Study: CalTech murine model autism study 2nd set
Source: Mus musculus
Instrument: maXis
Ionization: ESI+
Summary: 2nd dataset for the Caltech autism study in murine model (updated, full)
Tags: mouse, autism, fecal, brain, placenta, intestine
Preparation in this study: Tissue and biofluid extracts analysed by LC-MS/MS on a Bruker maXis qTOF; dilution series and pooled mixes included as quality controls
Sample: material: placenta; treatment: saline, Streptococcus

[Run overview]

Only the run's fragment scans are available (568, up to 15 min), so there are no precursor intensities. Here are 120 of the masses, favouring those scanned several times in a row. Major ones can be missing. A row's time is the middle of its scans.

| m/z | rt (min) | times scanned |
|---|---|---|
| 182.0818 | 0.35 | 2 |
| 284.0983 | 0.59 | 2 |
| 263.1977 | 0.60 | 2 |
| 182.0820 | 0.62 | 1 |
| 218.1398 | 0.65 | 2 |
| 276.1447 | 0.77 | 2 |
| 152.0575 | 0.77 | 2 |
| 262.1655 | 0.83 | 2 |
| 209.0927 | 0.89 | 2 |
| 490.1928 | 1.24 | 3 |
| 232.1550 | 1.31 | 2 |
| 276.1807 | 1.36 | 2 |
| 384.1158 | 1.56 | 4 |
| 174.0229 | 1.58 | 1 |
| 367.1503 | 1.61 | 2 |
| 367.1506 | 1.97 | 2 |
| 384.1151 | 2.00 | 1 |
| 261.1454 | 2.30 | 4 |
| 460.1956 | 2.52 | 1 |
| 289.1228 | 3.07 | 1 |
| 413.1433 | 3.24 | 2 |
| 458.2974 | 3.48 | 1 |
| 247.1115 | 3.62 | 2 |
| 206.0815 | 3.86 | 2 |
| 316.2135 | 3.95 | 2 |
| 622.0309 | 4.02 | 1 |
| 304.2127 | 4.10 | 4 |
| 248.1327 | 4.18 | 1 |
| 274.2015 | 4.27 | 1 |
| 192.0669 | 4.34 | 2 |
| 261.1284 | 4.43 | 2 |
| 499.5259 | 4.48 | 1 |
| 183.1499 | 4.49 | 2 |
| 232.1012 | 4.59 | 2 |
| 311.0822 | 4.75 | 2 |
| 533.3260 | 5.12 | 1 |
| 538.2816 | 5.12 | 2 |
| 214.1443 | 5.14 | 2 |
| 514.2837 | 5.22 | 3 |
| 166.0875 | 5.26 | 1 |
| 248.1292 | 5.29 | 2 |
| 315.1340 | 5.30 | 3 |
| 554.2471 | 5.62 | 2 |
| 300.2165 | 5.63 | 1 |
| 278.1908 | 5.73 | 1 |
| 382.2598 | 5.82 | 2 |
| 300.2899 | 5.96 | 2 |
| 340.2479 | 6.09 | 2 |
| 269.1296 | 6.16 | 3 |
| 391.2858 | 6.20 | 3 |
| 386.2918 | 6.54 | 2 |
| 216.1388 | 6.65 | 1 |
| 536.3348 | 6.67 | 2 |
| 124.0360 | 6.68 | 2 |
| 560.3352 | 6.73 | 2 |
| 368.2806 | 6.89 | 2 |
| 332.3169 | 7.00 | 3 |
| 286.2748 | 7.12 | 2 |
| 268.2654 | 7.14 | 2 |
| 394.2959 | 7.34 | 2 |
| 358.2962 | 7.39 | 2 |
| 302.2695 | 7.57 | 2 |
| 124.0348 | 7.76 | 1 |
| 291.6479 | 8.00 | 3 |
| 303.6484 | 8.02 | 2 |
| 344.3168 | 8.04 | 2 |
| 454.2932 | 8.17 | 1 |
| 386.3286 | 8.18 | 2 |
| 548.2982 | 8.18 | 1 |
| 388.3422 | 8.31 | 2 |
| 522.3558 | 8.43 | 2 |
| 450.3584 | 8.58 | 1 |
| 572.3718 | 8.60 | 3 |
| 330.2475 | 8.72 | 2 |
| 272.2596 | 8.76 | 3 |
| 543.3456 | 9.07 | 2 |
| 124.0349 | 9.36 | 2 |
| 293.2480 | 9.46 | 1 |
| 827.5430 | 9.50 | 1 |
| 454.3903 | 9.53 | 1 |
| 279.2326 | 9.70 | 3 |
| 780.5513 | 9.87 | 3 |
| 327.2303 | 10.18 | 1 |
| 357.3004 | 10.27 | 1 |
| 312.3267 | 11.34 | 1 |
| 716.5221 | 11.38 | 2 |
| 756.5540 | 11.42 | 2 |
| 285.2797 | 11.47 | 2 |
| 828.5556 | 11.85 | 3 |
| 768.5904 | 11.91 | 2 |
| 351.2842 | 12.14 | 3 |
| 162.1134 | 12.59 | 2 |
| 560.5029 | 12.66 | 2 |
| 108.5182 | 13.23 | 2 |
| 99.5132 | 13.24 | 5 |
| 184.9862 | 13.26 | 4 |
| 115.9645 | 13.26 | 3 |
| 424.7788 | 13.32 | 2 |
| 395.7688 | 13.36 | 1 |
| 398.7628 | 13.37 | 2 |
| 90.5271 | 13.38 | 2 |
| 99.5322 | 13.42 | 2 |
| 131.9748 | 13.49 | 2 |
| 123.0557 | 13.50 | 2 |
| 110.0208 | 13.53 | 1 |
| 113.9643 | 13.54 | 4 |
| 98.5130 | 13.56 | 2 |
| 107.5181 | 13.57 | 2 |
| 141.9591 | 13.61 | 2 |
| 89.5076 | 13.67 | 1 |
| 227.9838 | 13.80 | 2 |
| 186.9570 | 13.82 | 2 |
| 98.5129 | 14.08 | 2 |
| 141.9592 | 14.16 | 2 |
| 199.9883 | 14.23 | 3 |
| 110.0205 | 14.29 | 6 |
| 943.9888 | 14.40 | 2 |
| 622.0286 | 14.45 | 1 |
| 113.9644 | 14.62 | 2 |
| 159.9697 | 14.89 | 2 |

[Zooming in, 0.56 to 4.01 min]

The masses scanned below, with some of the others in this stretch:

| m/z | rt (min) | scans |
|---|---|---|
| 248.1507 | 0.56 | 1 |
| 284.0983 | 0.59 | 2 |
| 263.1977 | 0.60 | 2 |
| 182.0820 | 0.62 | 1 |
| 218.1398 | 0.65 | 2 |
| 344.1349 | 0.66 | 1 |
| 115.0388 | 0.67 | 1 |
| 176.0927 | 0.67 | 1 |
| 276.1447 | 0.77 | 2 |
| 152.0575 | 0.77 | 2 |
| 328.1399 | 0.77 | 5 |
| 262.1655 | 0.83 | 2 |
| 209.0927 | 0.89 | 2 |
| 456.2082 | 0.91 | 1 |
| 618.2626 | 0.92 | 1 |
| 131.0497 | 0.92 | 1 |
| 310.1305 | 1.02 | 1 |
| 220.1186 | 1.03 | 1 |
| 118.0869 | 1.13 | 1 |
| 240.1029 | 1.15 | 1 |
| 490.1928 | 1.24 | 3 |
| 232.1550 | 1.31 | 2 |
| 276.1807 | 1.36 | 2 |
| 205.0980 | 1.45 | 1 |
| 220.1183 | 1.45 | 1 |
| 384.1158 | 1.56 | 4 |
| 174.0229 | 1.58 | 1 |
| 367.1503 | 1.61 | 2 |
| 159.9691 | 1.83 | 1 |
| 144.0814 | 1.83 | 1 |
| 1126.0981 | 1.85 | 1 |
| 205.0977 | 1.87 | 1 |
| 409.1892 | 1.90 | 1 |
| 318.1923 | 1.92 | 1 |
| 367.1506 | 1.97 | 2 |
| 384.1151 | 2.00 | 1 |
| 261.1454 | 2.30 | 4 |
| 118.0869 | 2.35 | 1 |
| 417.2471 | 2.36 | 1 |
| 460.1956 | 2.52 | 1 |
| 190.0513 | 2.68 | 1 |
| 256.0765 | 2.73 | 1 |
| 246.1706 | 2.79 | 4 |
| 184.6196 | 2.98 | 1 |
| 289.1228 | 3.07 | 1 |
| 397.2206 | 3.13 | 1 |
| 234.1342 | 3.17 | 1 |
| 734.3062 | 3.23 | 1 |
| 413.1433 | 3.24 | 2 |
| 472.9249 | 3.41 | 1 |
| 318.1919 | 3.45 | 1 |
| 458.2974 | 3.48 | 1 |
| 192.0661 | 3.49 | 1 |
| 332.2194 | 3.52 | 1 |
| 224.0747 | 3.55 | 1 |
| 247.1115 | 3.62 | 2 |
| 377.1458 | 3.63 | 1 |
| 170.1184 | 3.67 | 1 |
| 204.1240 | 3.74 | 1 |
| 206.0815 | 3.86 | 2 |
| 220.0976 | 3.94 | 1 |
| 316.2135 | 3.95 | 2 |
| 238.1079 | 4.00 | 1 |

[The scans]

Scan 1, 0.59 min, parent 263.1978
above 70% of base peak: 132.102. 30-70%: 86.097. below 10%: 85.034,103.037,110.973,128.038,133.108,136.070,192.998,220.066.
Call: The ion is C12H27N2O4+. Likely class: Carboxylic acids and derivatives.
Peak assignments: 86.097: C5H12N+ | 132.102: C6H14NO2+

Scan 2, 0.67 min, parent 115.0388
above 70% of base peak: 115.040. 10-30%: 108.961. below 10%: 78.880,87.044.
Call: Best ion formula, uncertain: C5H7O3+.

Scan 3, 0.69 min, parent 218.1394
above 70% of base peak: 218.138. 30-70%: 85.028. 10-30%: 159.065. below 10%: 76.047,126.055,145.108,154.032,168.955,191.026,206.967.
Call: The ion is C10H20NO4+.
Peak assignments: 85.028: C4H5O2+ | 159.065: C7H11O4+ (C3H9N lost) | 218.138: precursor

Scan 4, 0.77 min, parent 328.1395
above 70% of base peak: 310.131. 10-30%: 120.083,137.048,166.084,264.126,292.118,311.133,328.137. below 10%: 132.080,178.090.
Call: Ion C15H22NO7+, likely [M+H]+ of C15H21NO7; structure open. Likely class: Carboxylic acids and derivatives.
Peak assignments: 137.048: C7H7NO2+• | 292.118: C15H18NO5+ (2 H2O lost) | 310.131: C15H20NO6+ (H2O lost) | 328.137: precursor

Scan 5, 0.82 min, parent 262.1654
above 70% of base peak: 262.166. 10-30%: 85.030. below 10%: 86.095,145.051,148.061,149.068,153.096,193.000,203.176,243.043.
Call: Best ion formula, uncertain: C12H24NO5+. A better scan would help confirm this.

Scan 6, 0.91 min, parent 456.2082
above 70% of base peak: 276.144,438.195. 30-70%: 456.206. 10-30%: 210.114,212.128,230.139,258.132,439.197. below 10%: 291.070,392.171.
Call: Best ion formula, uncertain: C18H34NO12+. A better scan would help confirm this.

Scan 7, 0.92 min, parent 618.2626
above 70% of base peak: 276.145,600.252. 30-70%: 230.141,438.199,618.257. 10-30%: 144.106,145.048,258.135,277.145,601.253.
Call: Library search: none. Formula candidates: C31H38F2N3O8+, score 0.50. Losses from the precursor: H2O to 600.252, C6H12O6 to 438.199.

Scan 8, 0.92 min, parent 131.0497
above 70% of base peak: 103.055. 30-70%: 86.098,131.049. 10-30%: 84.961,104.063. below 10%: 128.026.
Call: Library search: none. Formula: undetermined. Losses from the precursor: CO to 103.055. Fragments with one fitting formula: 103.055 C8H7+.

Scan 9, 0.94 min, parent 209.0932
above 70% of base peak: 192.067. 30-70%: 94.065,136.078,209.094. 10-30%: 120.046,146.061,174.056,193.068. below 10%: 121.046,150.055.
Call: Best structure, with high confidence: Kynurenine, Nc1ccccc1C(=O)CC(N)C(=O)O (C10H12N2O3, [M+H]+). Likely class: Organooxygen compounds.
Possible structures for C10H12N2O3 [M+H]+ (probability): Kynurenine, Nc1ccccc1C(=O)CC(N)C(=O)O (95%) | not listed (5%)
Peak assignments: 94.065: C6H8N+ from *c1ccccc1N | 120.046: C7H6NO+ from *C(=O)c1ccccc1N | 146.061: C9H8NO+ (CH5NO2 lost) | 150.055: C8H8NO2+ (C2H5NO lost) | 174.056: C10H8NO2+ (H2O + NH3 lost) | 192.067: C10H10NO3+ (NH3 lost) | 209.094: precursor

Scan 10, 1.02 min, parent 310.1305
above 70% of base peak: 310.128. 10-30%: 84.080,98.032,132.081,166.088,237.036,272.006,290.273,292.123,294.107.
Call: The ion is C15H20NO6+. A better scan would help confirm this.

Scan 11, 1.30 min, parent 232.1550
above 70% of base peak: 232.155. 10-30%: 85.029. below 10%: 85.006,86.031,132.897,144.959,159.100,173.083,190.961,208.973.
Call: The ion is C11H22NO4+. Likely class: Fatty Acyls.
Peak assignments: 85.029: C4H5O2+ | 173.083: C8H13O4+ (C3H9N lost) | 232.155: precursor

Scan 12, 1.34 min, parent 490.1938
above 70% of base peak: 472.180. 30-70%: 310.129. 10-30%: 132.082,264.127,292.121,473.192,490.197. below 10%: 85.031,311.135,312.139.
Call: Best ion formula, uncertain: C21H32NO12+. A better scan would help confirm this.

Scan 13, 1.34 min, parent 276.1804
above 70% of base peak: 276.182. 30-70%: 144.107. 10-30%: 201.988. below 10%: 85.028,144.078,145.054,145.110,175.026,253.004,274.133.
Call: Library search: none. Formula: undetermined. Fragments with one fitting formula: 85.028 C4H5O2+.

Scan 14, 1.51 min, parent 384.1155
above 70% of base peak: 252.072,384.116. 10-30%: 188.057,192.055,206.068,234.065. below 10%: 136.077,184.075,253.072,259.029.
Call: [M+H]+ of C14H17N5O8; best candidate, uncertain: S-N6-succinyladenosine, O=C(O)CC(Nc1ncnc2c1ncn2C1OC(CO)C(O)C1O)C(=O)O. Likely class: Purine nucleosides.
Possible structures for C14H17N5O8 [M+H]+ (probability): S-N6-succinyladenosine, O=C(O)CC(Nc1ncnc2c1ncn2C1OC(CO)C(O)C1O)C(=O)O (63%) | O=C(O)CN(CC(=O)O)c1ncnc2c1ncn2C1OC(CO)C(O)C1O (3%) | not listed (34%)
Peak assignments: 136.077: C8H10NO+ | 192.055: C9H8N2O3+• | 206.068: C8H8N5O2+ | 234.065: C11H10N2O4+• | 384.116: precursor

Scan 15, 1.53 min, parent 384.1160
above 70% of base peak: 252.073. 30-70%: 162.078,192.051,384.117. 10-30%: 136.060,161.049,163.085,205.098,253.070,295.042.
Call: Likely S-N6-succinyladenosine, O=C(O)CC(Nc1ncnc2c1ncn2C1OC(CO)C(O)C1O)C(=O)O (C14H17N5O8, [M+H]+). Likely class: Purine nucleosides.
Possible structures for C14H17N5O8 [M+H]+ (probability): S-N6-succinyladenosine, O=C(O)CC(Nc1ncnc2c1ncn2C1OC(CO)C(O)C1O)C(=O)O (84%) | not listed (16%)
Peak assignments: 161.049: C9H7NO2+• | 162.078: C7H8N5+ | 192.051: C6H10NO6+ | 205.098: C11H13N2O2+ | 384.117: precursor

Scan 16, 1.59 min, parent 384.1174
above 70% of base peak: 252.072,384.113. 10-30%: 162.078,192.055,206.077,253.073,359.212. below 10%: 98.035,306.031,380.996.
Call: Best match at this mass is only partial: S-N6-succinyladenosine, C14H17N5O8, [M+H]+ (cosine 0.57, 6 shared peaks). Formula: undetermined. Fragments with one fitting formula: 98.035 C3H4N3O+.

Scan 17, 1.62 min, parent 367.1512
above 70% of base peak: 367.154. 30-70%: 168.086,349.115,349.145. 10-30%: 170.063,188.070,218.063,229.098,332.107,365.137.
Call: The ion is C17H23N2O7+. A better scan would help confirm this.

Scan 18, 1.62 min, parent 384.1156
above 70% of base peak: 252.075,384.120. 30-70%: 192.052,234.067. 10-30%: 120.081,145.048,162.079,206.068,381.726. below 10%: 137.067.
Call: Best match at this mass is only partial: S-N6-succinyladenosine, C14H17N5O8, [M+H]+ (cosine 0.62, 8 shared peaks). Formula: undetermined. Losses from the precursor: C5H8O4 to 252.075. Fragments with one fitting formula: 120.081 C8H10N+. Often a marker: 120.081 (phenylalanine immonium); isomers are possible.

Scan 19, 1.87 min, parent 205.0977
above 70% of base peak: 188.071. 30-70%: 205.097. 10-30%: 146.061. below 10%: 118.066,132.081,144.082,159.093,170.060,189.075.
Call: [M+H]+, C11H12N2O2, NC(Cc1c[nH]c2ccccc12)C(=O)O, Tryptophan [level 2] The spectrum does not separate it from O=C(O)CNCc1c[nH]c2ccccc12. Class: Organoheterocyclic compounds > Indoles and derivatives.
Peak assignments: 118.066: C8H8N+ (C3H5NO2 lost) | 132.081: C9H10N+ (C2H3NO2 lost) | 144.082: C10H10N+ (CH3NO2 lost) | 146.061: C9H8NO+ (C2H5NO lost) | 159.093: C10H11N2+ (CH2O2 lost) | 170.060: C11H8NO+ (H2O + NH3 lost) | 188.071: C11H10NO2+ (NH3 lost) | 205.097: precursor

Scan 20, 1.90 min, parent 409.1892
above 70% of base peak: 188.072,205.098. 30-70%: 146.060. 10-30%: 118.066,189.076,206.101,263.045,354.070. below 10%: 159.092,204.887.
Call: Appears at about the same time as scan 19, and the two masses fit one molecule, C11H12N2O2, as [M+H]+ there and [2M+H]+ here. That would make the ion C22H25N4O4+.
Peak assignments: 118.066: C8H8N+ | 146.060: C9H8NO+ | 159.092: C10H11N2+ | 188.072: C11H10NO2+ | 205.098: C11H13N2O2+

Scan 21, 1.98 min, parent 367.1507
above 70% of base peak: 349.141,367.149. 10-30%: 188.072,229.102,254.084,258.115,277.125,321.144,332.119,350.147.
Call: Ion C17H23N2O7+, likely [M+H]+ of C17H22N2O7; structure open. A better scan would help confirm this.
Peak assignments: 188.072: C11H10NO2+ | 321.144: C16H21N2O5+ (CH2O2 lost) | 349.141: C17H21N2O6+ (H2O lost) | 367.149: precursor

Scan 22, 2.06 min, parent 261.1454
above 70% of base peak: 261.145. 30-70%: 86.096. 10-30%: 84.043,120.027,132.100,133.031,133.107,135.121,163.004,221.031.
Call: Ion C11H21N2O5+, likely [M+H]+ of C11H20N2O5; structure open.

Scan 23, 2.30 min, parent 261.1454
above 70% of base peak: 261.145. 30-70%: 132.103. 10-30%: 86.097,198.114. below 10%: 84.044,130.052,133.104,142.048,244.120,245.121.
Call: Tentatively 2-[[(4S)-4-amino-4-carboxybutanoyl]amino]hexanoic acid, CCCCC(NC(=O)CCC(N)C(=O)O)C(=O)O or a related isomer (C11H20N2O5, [M+H]+). Likely class: Carboxylic acids and derivatives.
Peak assignments: 84.044: C4H6NO+ | 86.097: C5H12N+ | 130.052: C8H6N2+• | 132.103: C6H14NO2+ | 198.114: C10H16NO3+ (CH5NO2 lost) | 244.120: C11H18NO5+ (NH3 lost) | 261.145: precursor

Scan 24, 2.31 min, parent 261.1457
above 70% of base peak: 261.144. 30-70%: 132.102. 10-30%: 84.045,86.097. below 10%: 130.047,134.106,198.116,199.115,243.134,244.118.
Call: Ion C11H21N2O5+, likely [M+H]+ of C11H20N2O5; structure open. Likely class: Carboxylic acids and derivatives. A better scan would help confirm this.
Peak assignments: 84.045: C4H6NO+ | 86.097: C5H12N+ | 132.102: C6H14NO2+ | 243.134: C11H19N2O4+ (H2O lost) | 244.118: C11H18NO5+ (NH3 lost) | 261.144: precursor

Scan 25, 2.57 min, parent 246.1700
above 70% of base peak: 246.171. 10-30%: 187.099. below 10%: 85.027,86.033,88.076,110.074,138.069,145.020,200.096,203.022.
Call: Best ion formula, uncertain: C12H24NO4+.

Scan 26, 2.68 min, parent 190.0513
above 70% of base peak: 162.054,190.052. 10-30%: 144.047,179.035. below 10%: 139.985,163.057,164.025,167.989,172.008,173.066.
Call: Best ion formula, uncertain: C10H8NO3+. A better scan would help confirm this.

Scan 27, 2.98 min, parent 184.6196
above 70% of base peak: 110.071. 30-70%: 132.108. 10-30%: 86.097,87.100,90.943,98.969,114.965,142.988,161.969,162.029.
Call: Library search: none. Formula: undetermined.

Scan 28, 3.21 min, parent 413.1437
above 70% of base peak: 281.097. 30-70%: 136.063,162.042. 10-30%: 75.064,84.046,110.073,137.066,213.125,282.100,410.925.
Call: [M+H]+ of C15H20N6O8; best candidate, uncertain: N6-Threonylcarbamoyladenosine, CC(O)C(NC(=O)Nc1ncnc2c1ncn2C1OC(CO)C(O)C1O)C(=O)O. Likely class: Purine nucleosides.
Possible structures for C15H20N6O8 [M+H]+ (probability): N6-Threonylcarbamoyladenosine, CC(O)C(NC(=O)Nc1ncnc2c1ncn2C1OC(CO)C(O)C1O)C(=O)O (51%) | not listed (49%)
Peak assignments: 84.046: C4H6NO+ | 136.063: C5H6N5+ | 162.042: C6H4N5O+ | 213.125: C10H17N2O3+

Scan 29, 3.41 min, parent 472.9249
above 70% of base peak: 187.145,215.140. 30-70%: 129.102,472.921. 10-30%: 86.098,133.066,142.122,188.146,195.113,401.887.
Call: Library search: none. Formula: undetermined.

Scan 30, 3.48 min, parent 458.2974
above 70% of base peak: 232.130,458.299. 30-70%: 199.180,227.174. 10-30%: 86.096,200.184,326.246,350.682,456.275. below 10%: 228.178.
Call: Ion C21H40N5O6+, likely [M+H]+ of C21H39N5O6; structure open. Likely class: Polypeptides.
Peak assignments: 86.096: C5H12N+ | 199.180: C11H23N2O+ | 232.130: C9H18N3O4+ | 326.246: C17H32N3O3+ | 458.299: precursor

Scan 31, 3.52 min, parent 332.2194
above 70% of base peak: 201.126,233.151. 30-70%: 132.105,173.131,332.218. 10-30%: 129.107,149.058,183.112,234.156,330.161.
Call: Best ion formula, uncertain: C15H30N3O5+.
Possible structures for C15H29N3O5 [M+H]+ (probability): Ser-Leu-Leu, CC(C)CC(NC(=O)C(CC(C)C)NC(=O)C(N)CO)C(=O)O (13%) | Ser-Ile-Ile, CCC(C)C(NC(=O)C(NC(=O)C(N)CO)C(C)CC)C(=O)O (6%) | Ser-Leu-Ile, CCC(C)C(NC(=O)C(CC(C)C)NC(=O)C(N)CO)C(=O)O (4%) | Ser-Ile-Leu, CCC(C)C(NC(=O)C(N)CO)C(=O)NC(CC(C)C)C(=O)O (4%) | Thr-Val-Ile, CCC(C)C(NC(=O)C(NC(=O)C(N)C(C)O)C(C)C)C(=O)O (4%) | not listed (69%)
Peak assignments: 149.058: C7H7N3O+• | 183.112: C9H15N2O2+ | 201.126: C12H15N3+• | 233.151: C10H21N2O4+ (C5H9NO lost) | 332.218: precursor

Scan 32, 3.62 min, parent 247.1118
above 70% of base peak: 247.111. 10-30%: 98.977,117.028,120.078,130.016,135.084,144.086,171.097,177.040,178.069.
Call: Best ion formula, uncertain: C10H19N2O3S+. A better scan would help confirm this.

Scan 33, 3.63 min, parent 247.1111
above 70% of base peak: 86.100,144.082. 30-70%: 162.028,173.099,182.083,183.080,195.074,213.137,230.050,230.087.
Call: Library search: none. Formula: undetermined. Fragments with one fitting formula: 144.082 C10H10N+.

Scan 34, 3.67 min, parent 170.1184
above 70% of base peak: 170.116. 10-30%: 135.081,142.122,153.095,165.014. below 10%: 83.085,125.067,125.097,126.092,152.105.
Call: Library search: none. Formula: undetermined. Losses from the precursor: H2O + NH3 to 135.081, CH3NO to 125.097. Fragments with one fitting formula: 125.097 C8H13O+.

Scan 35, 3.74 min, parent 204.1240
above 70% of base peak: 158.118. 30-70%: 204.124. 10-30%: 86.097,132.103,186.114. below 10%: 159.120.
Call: The ion is C9H18NO4+. Likely class: Carboxylic acids and derivatives.
Peak assignments: 86.097: C5H12N+ | 132.103: C6H14NO2+ (C3H4O2 lost) | 158.118: C8H16NO2+ (CH2O2 lost) | 186.114: C9H16NO3+ (H2O lost) | 204.124: precursor

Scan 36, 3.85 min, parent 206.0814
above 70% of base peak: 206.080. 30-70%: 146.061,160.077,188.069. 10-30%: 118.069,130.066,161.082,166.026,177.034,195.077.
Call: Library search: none. Formula: undetermined. Losses from the precursor: C2H4O2 to 146.061. Fragments with one fitting formula: 130.066 C9H8N+. Often a marker: 130.066 (indole methylene); isomers are possible.

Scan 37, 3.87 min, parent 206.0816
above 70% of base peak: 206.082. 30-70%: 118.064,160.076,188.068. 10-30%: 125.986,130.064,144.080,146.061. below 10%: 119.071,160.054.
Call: [M+H]+ of C11H11NO3; probably Indolelactic acid, O=C(O)C(O)Cc1c[nH]c2ccccc12 or a near isomer.

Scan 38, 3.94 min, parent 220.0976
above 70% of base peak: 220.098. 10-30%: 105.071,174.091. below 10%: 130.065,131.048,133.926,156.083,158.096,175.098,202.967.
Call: The ion is C12H14NO3+. A better scan would help confirm this.

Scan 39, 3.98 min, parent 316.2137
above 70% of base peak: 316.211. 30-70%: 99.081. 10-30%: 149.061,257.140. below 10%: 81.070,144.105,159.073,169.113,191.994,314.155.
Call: Best ion formula, uncertain: C16H30NO5+. A better scan would help confirm this.

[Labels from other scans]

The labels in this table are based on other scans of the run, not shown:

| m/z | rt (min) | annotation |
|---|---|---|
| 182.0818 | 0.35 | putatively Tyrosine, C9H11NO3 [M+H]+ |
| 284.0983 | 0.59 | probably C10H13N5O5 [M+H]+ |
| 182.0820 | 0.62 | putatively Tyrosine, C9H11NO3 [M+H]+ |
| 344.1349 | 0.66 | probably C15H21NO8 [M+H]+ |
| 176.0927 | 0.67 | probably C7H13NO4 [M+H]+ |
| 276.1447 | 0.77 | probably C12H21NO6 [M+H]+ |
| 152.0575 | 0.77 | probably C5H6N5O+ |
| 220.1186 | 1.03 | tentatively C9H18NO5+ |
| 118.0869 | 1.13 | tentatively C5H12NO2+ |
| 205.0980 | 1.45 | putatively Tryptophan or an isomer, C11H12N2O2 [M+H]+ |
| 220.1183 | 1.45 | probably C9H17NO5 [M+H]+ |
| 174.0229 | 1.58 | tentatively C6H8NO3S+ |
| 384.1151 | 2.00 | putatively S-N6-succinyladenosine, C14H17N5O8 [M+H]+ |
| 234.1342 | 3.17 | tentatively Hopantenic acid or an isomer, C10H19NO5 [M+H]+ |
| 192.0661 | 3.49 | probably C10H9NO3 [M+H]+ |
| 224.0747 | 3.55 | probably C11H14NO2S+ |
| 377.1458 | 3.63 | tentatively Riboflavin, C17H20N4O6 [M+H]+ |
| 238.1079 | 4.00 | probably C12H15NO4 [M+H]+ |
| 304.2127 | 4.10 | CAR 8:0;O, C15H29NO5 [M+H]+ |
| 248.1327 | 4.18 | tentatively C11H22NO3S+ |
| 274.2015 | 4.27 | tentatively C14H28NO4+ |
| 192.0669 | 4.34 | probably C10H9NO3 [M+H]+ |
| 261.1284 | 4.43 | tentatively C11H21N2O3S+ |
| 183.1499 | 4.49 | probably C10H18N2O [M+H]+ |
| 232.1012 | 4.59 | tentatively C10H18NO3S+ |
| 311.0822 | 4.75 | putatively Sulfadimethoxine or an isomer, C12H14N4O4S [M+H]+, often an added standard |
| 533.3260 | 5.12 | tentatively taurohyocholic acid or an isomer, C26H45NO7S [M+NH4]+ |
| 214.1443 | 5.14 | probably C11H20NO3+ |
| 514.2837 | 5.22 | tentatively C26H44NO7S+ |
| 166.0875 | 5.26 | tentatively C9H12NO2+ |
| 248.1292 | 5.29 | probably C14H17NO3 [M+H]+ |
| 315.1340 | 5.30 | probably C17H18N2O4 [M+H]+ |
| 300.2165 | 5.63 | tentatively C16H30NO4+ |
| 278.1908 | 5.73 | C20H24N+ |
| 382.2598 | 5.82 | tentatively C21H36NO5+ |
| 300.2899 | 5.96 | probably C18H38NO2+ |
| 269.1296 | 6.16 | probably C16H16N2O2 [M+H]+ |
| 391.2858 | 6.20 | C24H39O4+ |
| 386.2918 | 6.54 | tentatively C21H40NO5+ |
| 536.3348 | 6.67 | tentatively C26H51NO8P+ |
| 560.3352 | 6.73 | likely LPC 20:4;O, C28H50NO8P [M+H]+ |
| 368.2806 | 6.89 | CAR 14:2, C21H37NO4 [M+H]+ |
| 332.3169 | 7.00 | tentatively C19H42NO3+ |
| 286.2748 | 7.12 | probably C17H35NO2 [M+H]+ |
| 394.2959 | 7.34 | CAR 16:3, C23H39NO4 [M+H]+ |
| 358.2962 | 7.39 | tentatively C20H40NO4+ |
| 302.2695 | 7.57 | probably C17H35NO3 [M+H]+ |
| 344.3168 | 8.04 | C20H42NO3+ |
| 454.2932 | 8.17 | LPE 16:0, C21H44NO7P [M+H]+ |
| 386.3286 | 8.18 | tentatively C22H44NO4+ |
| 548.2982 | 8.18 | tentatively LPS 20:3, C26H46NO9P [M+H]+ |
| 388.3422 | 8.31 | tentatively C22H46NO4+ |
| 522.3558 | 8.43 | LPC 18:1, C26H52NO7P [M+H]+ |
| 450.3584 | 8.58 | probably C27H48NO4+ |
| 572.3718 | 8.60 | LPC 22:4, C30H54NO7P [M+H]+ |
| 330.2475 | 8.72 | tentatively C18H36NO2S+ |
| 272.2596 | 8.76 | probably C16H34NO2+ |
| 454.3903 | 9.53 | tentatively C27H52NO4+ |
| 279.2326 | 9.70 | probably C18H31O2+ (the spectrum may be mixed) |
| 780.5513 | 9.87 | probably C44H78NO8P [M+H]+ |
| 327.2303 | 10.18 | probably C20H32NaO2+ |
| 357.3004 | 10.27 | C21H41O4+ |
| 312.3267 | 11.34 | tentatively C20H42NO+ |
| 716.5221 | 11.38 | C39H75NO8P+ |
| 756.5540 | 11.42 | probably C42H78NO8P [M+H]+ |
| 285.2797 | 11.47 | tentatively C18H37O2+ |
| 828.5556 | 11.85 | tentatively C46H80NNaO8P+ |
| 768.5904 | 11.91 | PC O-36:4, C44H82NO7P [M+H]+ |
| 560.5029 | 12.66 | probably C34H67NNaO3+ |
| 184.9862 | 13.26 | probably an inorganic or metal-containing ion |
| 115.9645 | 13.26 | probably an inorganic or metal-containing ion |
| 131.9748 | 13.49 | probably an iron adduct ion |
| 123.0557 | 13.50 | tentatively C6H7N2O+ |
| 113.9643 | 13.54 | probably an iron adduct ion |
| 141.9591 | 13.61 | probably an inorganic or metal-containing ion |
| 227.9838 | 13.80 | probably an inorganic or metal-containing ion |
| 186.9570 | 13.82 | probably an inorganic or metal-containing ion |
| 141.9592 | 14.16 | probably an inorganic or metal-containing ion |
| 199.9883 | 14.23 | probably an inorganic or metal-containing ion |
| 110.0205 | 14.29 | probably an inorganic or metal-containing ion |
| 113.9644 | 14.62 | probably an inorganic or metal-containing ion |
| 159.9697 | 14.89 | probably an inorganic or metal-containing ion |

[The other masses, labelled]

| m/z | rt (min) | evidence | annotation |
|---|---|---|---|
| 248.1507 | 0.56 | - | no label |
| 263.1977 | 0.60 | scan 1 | C12H27N2O4+ |
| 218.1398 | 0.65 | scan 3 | C10H20NO4+ |
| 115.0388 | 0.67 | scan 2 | tentatively C5H7O3+ |
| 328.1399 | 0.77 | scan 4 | probably C15H21NO7 [M+H]+ |
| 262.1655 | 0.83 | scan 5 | tentatively C12H24NO5+ |
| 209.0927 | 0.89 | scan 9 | Kynurenine, C10H12N2O3 [M+H]+ |
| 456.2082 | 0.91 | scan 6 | tentatively C18H34NO12+ |
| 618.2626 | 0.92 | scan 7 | no label |
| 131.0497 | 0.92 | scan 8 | no label |
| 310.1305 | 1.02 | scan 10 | probably C15H20NO6+ |
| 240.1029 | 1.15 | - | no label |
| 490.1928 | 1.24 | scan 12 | tentatively C21H32NO12+ |
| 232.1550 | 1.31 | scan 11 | C11H22NO4+ |
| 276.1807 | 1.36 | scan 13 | no label |
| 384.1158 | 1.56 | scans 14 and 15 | likely S-N6-succinyladenosine, C14H17N5O8 [M+H]+ |
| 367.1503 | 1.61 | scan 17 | probably C17H23N2O7+ |
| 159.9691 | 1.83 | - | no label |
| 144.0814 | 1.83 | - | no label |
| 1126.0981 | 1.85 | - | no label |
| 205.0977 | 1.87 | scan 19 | putatively Tryptophan or an isomer, C11H12N2O2 [M+H]+ |
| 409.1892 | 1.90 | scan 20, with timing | probably [2M+H]+ of the molecule that gives 205.0977 (putatively Tryptophan or an isomer) |
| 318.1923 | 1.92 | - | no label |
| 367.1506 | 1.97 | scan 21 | probably C17H22N2O7 [M+H]+ |
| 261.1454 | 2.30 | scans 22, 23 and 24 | tentatively 2-[[(4S)-4-amino-4-carboxybutanoyl]amino]hexanoic acid or an isomer, C11H20N2O5 [M+H]+ |
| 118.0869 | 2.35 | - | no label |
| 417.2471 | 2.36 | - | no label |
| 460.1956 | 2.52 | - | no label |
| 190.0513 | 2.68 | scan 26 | tentatively C10H8NO3+ |
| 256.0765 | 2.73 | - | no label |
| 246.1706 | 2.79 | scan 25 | tentatively C12H24NO4+ |
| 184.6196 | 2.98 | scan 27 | no label |
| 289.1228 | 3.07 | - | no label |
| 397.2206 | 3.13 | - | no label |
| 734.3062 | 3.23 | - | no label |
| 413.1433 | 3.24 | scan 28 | tentatively N6-Threonylcarbamoyladenosine, C15H20N6O8 [M+H]+ |
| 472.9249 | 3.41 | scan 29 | no label |
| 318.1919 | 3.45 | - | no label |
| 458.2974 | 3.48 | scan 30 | probably C21H39N5O6 [M+H]+ |
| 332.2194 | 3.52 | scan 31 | tentatively C15H30N3O5+ |
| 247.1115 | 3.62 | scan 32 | tentatively C10H19N2O3S+ |
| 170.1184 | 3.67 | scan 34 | no label |
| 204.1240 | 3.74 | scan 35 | C9H18NO4+ |
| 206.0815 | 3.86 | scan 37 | likely Indolelactic acid or an isomer, C11H11NO3 [M+H]+ |
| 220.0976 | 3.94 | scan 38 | probably C12H14NO3+ |
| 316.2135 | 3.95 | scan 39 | tentatively C16H30NO5+ |
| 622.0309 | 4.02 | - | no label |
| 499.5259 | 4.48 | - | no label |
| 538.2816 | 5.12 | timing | probably [M+Na]+ of the molecule that gives 533.3260 (tentatively taurohyocholic acid or an isomer) |
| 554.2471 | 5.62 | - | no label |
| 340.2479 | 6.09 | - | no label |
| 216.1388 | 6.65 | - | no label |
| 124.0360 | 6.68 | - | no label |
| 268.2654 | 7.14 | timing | probably [M+H-H2O]+ of the molecule that gives 286.2748 (C17H35NO2) |
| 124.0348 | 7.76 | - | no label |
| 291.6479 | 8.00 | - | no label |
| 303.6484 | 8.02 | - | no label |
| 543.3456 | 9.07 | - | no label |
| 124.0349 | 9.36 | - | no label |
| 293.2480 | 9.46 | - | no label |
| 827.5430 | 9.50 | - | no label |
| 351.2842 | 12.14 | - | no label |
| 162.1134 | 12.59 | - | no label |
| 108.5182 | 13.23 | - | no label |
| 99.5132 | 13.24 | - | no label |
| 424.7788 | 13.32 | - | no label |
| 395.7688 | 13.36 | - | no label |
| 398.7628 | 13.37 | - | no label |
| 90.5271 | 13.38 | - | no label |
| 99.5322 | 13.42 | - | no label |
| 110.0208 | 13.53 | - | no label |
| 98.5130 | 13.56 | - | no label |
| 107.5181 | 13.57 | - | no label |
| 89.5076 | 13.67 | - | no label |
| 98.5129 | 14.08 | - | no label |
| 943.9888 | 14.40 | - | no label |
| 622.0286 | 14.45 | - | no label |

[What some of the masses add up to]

- At 1.87 min, 2 masses probably come from one molecule, putatively Tryptophan or an isomer (C11H12N2O2): 205.0977 [M+H]+ and 409.1892 [2M+H]+.
- At 5.12 min, 2 masses probably come from one molecule, tentatively taurohyocholic acid or an isomer (C26H45NO7S): 533.3260 [M+NH4]+ and 538.2816 [M+Na]+.
- At 7.12 min, 2 masses probably come from one molecule, C17H35NO2: 286.2748 [M+H]+ and 268.2654 [M+H-H2O]+.